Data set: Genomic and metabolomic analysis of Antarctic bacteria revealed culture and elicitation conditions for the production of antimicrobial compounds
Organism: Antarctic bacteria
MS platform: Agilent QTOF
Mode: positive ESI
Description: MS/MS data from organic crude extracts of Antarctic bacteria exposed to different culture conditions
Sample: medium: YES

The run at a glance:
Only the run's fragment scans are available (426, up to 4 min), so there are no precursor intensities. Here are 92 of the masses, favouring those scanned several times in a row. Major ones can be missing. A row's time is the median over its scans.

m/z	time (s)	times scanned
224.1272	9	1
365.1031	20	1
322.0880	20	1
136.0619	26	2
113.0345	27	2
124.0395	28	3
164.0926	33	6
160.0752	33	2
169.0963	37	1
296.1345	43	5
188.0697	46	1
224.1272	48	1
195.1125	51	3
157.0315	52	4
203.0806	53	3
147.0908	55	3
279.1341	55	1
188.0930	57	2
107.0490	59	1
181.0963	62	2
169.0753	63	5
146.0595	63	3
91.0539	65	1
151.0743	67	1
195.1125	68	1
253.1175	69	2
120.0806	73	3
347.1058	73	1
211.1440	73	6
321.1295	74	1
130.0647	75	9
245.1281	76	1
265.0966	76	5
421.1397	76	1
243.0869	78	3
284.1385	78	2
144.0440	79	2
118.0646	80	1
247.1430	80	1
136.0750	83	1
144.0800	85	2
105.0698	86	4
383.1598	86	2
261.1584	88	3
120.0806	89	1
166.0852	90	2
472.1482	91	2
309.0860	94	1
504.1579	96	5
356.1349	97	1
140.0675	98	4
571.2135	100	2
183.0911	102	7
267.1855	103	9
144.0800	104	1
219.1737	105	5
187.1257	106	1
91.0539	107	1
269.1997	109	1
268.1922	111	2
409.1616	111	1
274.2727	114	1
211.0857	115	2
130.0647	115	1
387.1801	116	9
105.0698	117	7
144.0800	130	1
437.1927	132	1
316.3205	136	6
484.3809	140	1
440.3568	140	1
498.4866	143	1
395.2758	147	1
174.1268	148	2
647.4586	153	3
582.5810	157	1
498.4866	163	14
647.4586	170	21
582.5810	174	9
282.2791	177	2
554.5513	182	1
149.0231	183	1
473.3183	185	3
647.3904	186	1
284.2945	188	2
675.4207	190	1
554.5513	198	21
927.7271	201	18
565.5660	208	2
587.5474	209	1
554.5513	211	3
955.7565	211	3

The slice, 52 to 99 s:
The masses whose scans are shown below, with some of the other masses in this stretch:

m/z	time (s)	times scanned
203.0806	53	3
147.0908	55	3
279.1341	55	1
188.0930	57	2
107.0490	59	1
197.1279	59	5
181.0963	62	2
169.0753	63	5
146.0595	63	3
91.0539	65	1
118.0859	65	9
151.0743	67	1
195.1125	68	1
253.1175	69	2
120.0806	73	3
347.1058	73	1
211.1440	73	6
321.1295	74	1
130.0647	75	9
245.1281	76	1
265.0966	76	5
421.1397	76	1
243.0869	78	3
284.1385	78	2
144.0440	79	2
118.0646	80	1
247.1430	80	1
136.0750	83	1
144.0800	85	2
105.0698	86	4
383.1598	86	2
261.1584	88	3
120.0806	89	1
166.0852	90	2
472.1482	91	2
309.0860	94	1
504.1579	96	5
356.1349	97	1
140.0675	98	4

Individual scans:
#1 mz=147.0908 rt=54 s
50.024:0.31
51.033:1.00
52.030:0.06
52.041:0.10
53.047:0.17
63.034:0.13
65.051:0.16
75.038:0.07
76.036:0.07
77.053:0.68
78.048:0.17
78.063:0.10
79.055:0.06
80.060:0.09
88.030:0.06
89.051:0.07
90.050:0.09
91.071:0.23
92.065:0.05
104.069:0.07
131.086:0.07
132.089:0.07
Ion formula C9H11N2+; adduct and structure open. A better scan would help confirm this. Some main peaks are unassigned, so the spectrum may be mixed.

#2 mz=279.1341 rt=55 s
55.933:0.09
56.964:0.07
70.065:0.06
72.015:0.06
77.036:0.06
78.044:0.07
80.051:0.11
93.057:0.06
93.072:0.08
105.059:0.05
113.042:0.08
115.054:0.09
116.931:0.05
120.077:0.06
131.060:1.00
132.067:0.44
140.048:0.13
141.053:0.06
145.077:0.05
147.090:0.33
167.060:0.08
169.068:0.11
Tentative composition C14H19N2O4+. Estimated probability 0.56. Class: Nucleoside and nucleotide analogues.
Assigned peaks: 167.060: C11H7N2+; 147.090: C9H11N2+; 145.077: C9H9N2+; 140.048: C10H6N+; 132.067: C5H10NO3+; 131.060: C8H7N2+; 115.054: C9H7+; 80.051: C5H6N+; 70.065: C4H8N+
Ranked candidates for C14H18N2O4 [M+H]+: 0.46 alpha-ribazole, Cc1cc2ncn(C3OC(CO)C(O)C3O)c2cc1C; 0.54 none of these

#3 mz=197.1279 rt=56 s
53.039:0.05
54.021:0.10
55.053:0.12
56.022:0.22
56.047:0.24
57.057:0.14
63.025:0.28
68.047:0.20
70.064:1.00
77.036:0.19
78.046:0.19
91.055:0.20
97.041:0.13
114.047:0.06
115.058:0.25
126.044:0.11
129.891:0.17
Tentative composition C10H17N2O2+. Estimated probability 0.74.
Assigned peaks: 97.041: C4H5N2O+; 91.055: C7H7+; 70.064: C4H8N+; 55.053: C4H7+; 53.039: C4H5+

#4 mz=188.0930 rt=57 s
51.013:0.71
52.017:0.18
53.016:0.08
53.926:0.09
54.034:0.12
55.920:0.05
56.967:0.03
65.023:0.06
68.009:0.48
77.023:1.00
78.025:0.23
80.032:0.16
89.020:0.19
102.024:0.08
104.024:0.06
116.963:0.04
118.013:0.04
Small ions: 77.023 C2H5O3+, 54.034 C3H4N+.

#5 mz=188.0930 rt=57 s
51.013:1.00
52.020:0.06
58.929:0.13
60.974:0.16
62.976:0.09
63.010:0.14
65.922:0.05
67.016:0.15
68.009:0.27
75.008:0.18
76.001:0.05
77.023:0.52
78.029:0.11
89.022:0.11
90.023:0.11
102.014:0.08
Small ions: 75.008 C2H3O3+.

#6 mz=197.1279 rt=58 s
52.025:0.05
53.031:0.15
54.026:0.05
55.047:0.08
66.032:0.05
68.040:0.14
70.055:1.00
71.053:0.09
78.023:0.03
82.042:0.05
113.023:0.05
Tentative composition C10H17N2O2+. A better scan would help confirm this. Some main peaks are unassigned, so the spectrum may be mixed.

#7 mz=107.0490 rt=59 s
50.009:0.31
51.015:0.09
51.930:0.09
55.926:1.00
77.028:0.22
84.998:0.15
Tentative composition C7H7O+. A better scan would help confirm this. Some main peaks are unassigned, so the spectrum may be mixed.

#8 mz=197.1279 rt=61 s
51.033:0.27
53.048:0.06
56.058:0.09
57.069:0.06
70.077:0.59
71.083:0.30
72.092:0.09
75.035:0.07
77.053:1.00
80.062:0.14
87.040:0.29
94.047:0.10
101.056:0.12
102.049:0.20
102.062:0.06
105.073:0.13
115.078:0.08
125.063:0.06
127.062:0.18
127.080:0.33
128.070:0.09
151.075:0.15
Tentative composition C10H17N2O2+. A better scan would help confirm this. Some main peaks are unassigned, so the spectrum may be mixed.

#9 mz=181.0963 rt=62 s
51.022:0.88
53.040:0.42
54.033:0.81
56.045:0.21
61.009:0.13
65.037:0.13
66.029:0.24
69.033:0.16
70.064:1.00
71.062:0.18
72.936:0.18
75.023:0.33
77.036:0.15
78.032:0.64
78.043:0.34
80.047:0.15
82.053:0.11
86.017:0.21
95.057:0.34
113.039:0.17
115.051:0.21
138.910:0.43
Tentative composition C9H13N2O2+. Estimated probability 0.80.
Assigned peaks: 115.051: C4H7N2O2+; 78.032: C5H4N+; 70.064: C4H8N+; 69.033: C4H5O+; 65.037: C5H5+; 54.033: C3H4N+; 53.040: C4H5+; 51.022: C4H3+

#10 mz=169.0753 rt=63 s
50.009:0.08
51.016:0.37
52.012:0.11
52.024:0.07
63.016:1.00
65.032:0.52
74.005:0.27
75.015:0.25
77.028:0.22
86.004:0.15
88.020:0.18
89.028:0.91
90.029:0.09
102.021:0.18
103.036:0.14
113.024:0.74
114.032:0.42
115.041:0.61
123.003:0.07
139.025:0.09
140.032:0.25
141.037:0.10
Ion formula C11H9N2+; adduct and structure open. A better scan would help confirm this. Some main peaks are unassigned, so the spectrum may be mixed.

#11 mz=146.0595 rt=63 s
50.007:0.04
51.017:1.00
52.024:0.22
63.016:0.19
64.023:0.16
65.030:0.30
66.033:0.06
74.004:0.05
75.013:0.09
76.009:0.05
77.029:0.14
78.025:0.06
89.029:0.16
Ion formula C9H8NO+; adduct and structure open. Some main peaks are unassigned, so the spectrum may be mixed.

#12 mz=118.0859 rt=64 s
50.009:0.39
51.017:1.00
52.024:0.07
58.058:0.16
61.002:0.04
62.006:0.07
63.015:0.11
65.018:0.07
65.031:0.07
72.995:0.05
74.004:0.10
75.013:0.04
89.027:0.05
Ion formula C5H12NO2+; adduct and structure open. A better scan would help confirm this. Some main peaks are unassigned, so the spectrum may be mixed.

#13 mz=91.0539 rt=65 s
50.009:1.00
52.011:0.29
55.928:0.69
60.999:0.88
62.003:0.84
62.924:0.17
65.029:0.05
Tentative composition C7H7+. A better scan would help confirm this. Some main peaks are unassigned, so the spectrum may be mixed.

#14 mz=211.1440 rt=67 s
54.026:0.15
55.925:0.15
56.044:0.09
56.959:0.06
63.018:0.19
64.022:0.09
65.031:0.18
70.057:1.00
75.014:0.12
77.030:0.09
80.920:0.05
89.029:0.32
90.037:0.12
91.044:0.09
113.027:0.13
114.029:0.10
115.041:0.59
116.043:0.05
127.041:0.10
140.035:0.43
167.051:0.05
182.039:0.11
Tentative composition C11H19N2O2+. A better scan would help confirm this. Some main peaks are unassigned, so the spectrum may be mixed.

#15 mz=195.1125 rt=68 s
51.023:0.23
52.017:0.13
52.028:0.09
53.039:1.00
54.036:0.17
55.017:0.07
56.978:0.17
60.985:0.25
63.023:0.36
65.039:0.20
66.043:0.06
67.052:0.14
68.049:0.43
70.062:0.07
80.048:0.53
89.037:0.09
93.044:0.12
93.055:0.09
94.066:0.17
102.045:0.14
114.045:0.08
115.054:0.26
Tentative composition C10H15N2O2+. Estimated probability 0.53.
Assigned peaks: 115.054: C9H7+; 94.066: C6H8N+; 93.044: C5H5N2+; 89.037: C7H5+; 80.048: C5H6N+; 68.049: C4H6N+; 65.039: C5H5+; 63.023: C5H3+; 55.017: C3H3O+; 53.039: C4H5+; 52.017: C3H2N+; 51.023: C4H3+

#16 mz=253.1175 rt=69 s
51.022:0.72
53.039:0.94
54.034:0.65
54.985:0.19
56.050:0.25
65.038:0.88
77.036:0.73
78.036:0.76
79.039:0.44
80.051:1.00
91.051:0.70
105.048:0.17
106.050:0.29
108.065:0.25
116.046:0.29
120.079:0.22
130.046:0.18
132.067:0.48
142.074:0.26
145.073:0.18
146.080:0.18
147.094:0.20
Tentative composition C12H17N2O4+. The call may need more than this one scan. Estimated probability 0.65.
Assigned peaks: 146.080: C6H12NO3+; 108.065: C3H10NO3+; 106.050: C3H8NO3+; 91.051: C2H7N2O2+; 79.039: C2H7O3+; 65.038: C5H5+; 56.050: C3H6N+; 54.034: C3H4N+; 53.039: C4H5+; 51.022: C4H3+

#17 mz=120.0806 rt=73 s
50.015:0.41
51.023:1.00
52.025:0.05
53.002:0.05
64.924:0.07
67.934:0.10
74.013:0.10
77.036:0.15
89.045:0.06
Ion formula C8H10N+; adduct and structure open. A better scan would help confirm this. Estimated probability 0.98.
Assigned peaks: 51.023: C4H3+

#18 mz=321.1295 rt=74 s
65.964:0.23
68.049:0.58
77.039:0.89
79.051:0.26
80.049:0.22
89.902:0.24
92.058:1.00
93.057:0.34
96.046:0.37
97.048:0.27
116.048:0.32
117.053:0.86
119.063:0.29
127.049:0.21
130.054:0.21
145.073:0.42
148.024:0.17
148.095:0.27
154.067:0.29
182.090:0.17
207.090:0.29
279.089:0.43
Small ions: 148.095 C6H14NO3+, 117.053 C5H9O3+, 77.039 C6H5+.

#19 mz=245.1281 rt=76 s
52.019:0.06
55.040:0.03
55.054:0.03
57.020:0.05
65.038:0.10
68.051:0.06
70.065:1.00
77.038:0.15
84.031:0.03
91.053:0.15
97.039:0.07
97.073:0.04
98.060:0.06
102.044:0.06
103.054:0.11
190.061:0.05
[M+H]+ of C14H16N2O2; a weak lead is cyclo(L-Phe-D-Pro), O=C1NC(Cc2ccccc2)C(=O)N2CCCC12 or something close to it. Estimated probability 0.68.
Assigned peaks: 103.054: C8H7+; 98.060: C5H8NO+; 97.039: C4H5N2O+; 91.053: C7H7+; 77.038: C6H5+; 70.065: C4H8N+; 68.051: C4H6N+; 65.038: C5H5+; 52.019: C3H2N+

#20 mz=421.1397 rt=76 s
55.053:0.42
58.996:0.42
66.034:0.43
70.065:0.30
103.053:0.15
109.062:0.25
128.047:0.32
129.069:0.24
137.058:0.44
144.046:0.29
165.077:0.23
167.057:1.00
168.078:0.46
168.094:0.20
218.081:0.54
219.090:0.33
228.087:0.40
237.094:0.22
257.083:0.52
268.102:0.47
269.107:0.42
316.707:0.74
Small ions: 70.065 C4H8N+, 66.034 C4H4N+, 55.053 C4H7+. Commonly read as 70.065 (proline immonium), though other structures fit.

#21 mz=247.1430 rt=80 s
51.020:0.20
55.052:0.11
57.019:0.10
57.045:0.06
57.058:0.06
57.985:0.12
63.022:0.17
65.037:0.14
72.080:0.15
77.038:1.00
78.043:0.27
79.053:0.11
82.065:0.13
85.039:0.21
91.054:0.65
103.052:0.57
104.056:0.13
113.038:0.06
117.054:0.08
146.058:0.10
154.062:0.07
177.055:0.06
Tentative composition C14H19N2O2+. Estimated probability 0.55.
Assigned peaks: 146.058: C9H8NO+; 113.038: C9H5+; 103.052: C8H7+; 91.054: C7H7+; 85.039: C3H5N2O+; 82.065: C5H8N+; 79.053: C6H7+; 77.038: C6H5+; 72.080: C4H10N+; 63.022: C5H3+; 57.045: C2H5N2+; 55.052: C4H7+

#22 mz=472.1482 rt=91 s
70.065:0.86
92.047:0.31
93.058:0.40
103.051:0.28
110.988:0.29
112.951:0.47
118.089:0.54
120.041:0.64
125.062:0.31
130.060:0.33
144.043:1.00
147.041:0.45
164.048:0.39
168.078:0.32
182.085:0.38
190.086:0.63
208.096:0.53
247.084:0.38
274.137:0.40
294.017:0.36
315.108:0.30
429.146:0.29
Small ions: 70.065 C4H8N+. Commonly read as 70.065 (proline immonium), though other structures fit.

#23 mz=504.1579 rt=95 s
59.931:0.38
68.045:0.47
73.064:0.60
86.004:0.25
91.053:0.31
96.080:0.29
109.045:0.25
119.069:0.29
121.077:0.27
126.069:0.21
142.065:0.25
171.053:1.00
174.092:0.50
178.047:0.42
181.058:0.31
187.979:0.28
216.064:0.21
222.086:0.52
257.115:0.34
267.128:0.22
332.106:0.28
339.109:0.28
Formula candidates: C21H27N3NaO10+ 0.08. Small ions: 142.065 C10H8N+, 119.069 C5H11O3+.

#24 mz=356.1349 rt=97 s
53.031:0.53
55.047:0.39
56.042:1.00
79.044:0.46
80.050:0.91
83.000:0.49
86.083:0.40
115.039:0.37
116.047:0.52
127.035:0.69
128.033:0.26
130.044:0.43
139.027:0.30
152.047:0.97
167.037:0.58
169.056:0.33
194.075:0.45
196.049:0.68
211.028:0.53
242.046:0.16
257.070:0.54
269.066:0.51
Tentative composition C20H19N3NaO2+. This ion alone may not settle the call. Estimated probability 0.73.
Assigned peaks: 269.066: C16H10N2NaO+; 152.047: C9H7NNa+; 139.027: C7H4N2Na+; 80.050: C5H6N+

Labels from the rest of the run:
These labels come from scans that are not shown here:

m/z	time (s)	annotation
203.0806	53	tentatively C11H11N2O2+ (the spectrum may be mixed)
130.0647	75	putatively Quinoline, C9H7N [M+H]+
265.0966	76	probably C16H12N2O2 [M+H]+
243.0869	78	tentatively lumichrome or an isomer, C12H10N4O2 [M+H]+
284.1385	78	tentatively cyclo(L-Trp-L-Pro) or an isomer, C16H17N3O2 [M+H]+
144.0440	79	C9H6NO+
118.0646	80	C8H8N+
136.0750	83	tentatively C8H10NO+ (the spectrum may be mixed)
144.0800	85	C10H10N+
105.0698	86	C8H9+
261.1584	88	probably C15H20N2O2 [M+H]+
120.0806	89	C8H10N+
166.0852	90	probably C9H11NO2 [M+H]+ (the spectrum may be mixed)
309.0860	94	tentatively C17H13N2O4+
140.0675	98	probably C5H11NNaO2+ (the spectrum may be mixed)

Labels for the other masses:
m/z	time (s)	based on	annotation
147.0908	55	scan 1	probably C9H11N2+ (the spectrum may be mixed)
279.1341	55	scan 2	tentatively C14H19N2O4+
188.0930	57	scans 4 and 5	no label
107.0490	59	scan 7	tentatively C7H7O+ (the spectrum may be mixed)
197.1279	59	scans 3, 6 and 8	tentatively C10H17N2O2+
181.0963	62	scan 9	tentatively C9H13N2O2+
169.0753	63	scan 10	probably C11H9N2+ (the spectrum may be mixed)
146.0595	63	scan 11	probably C9H8NO+ (the spectrum may be mixed)
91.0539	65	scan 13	tentatively C7H7+ (the spectrum may be mixed)
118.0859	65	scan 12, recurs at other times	probably C5H12NO2+ (the spectrum may be mixed) (perhaps background, or a peak's tail)
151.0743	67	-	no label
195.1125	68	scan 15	tentatively C10H15N2O2+
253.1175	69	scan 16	tentatively C12H17N2O4+
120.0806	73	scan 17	probably C8H10N+
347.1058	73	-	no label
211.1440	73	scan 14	tentatively C11H19N2O2+ (the spectrum may be mixed)
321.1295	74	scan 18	no label
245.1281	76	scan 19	tentatively cyclo(L-Phe-D-Pro) or an isomer, C14H16N2O2 [M+H]+
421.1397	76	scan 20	no label
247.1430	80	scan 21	tentatively C14H19N2O2+
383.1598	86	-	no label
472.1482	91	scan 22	no label
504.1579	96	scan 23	no label
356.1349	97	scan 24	tentatively C20H19N3NaO2+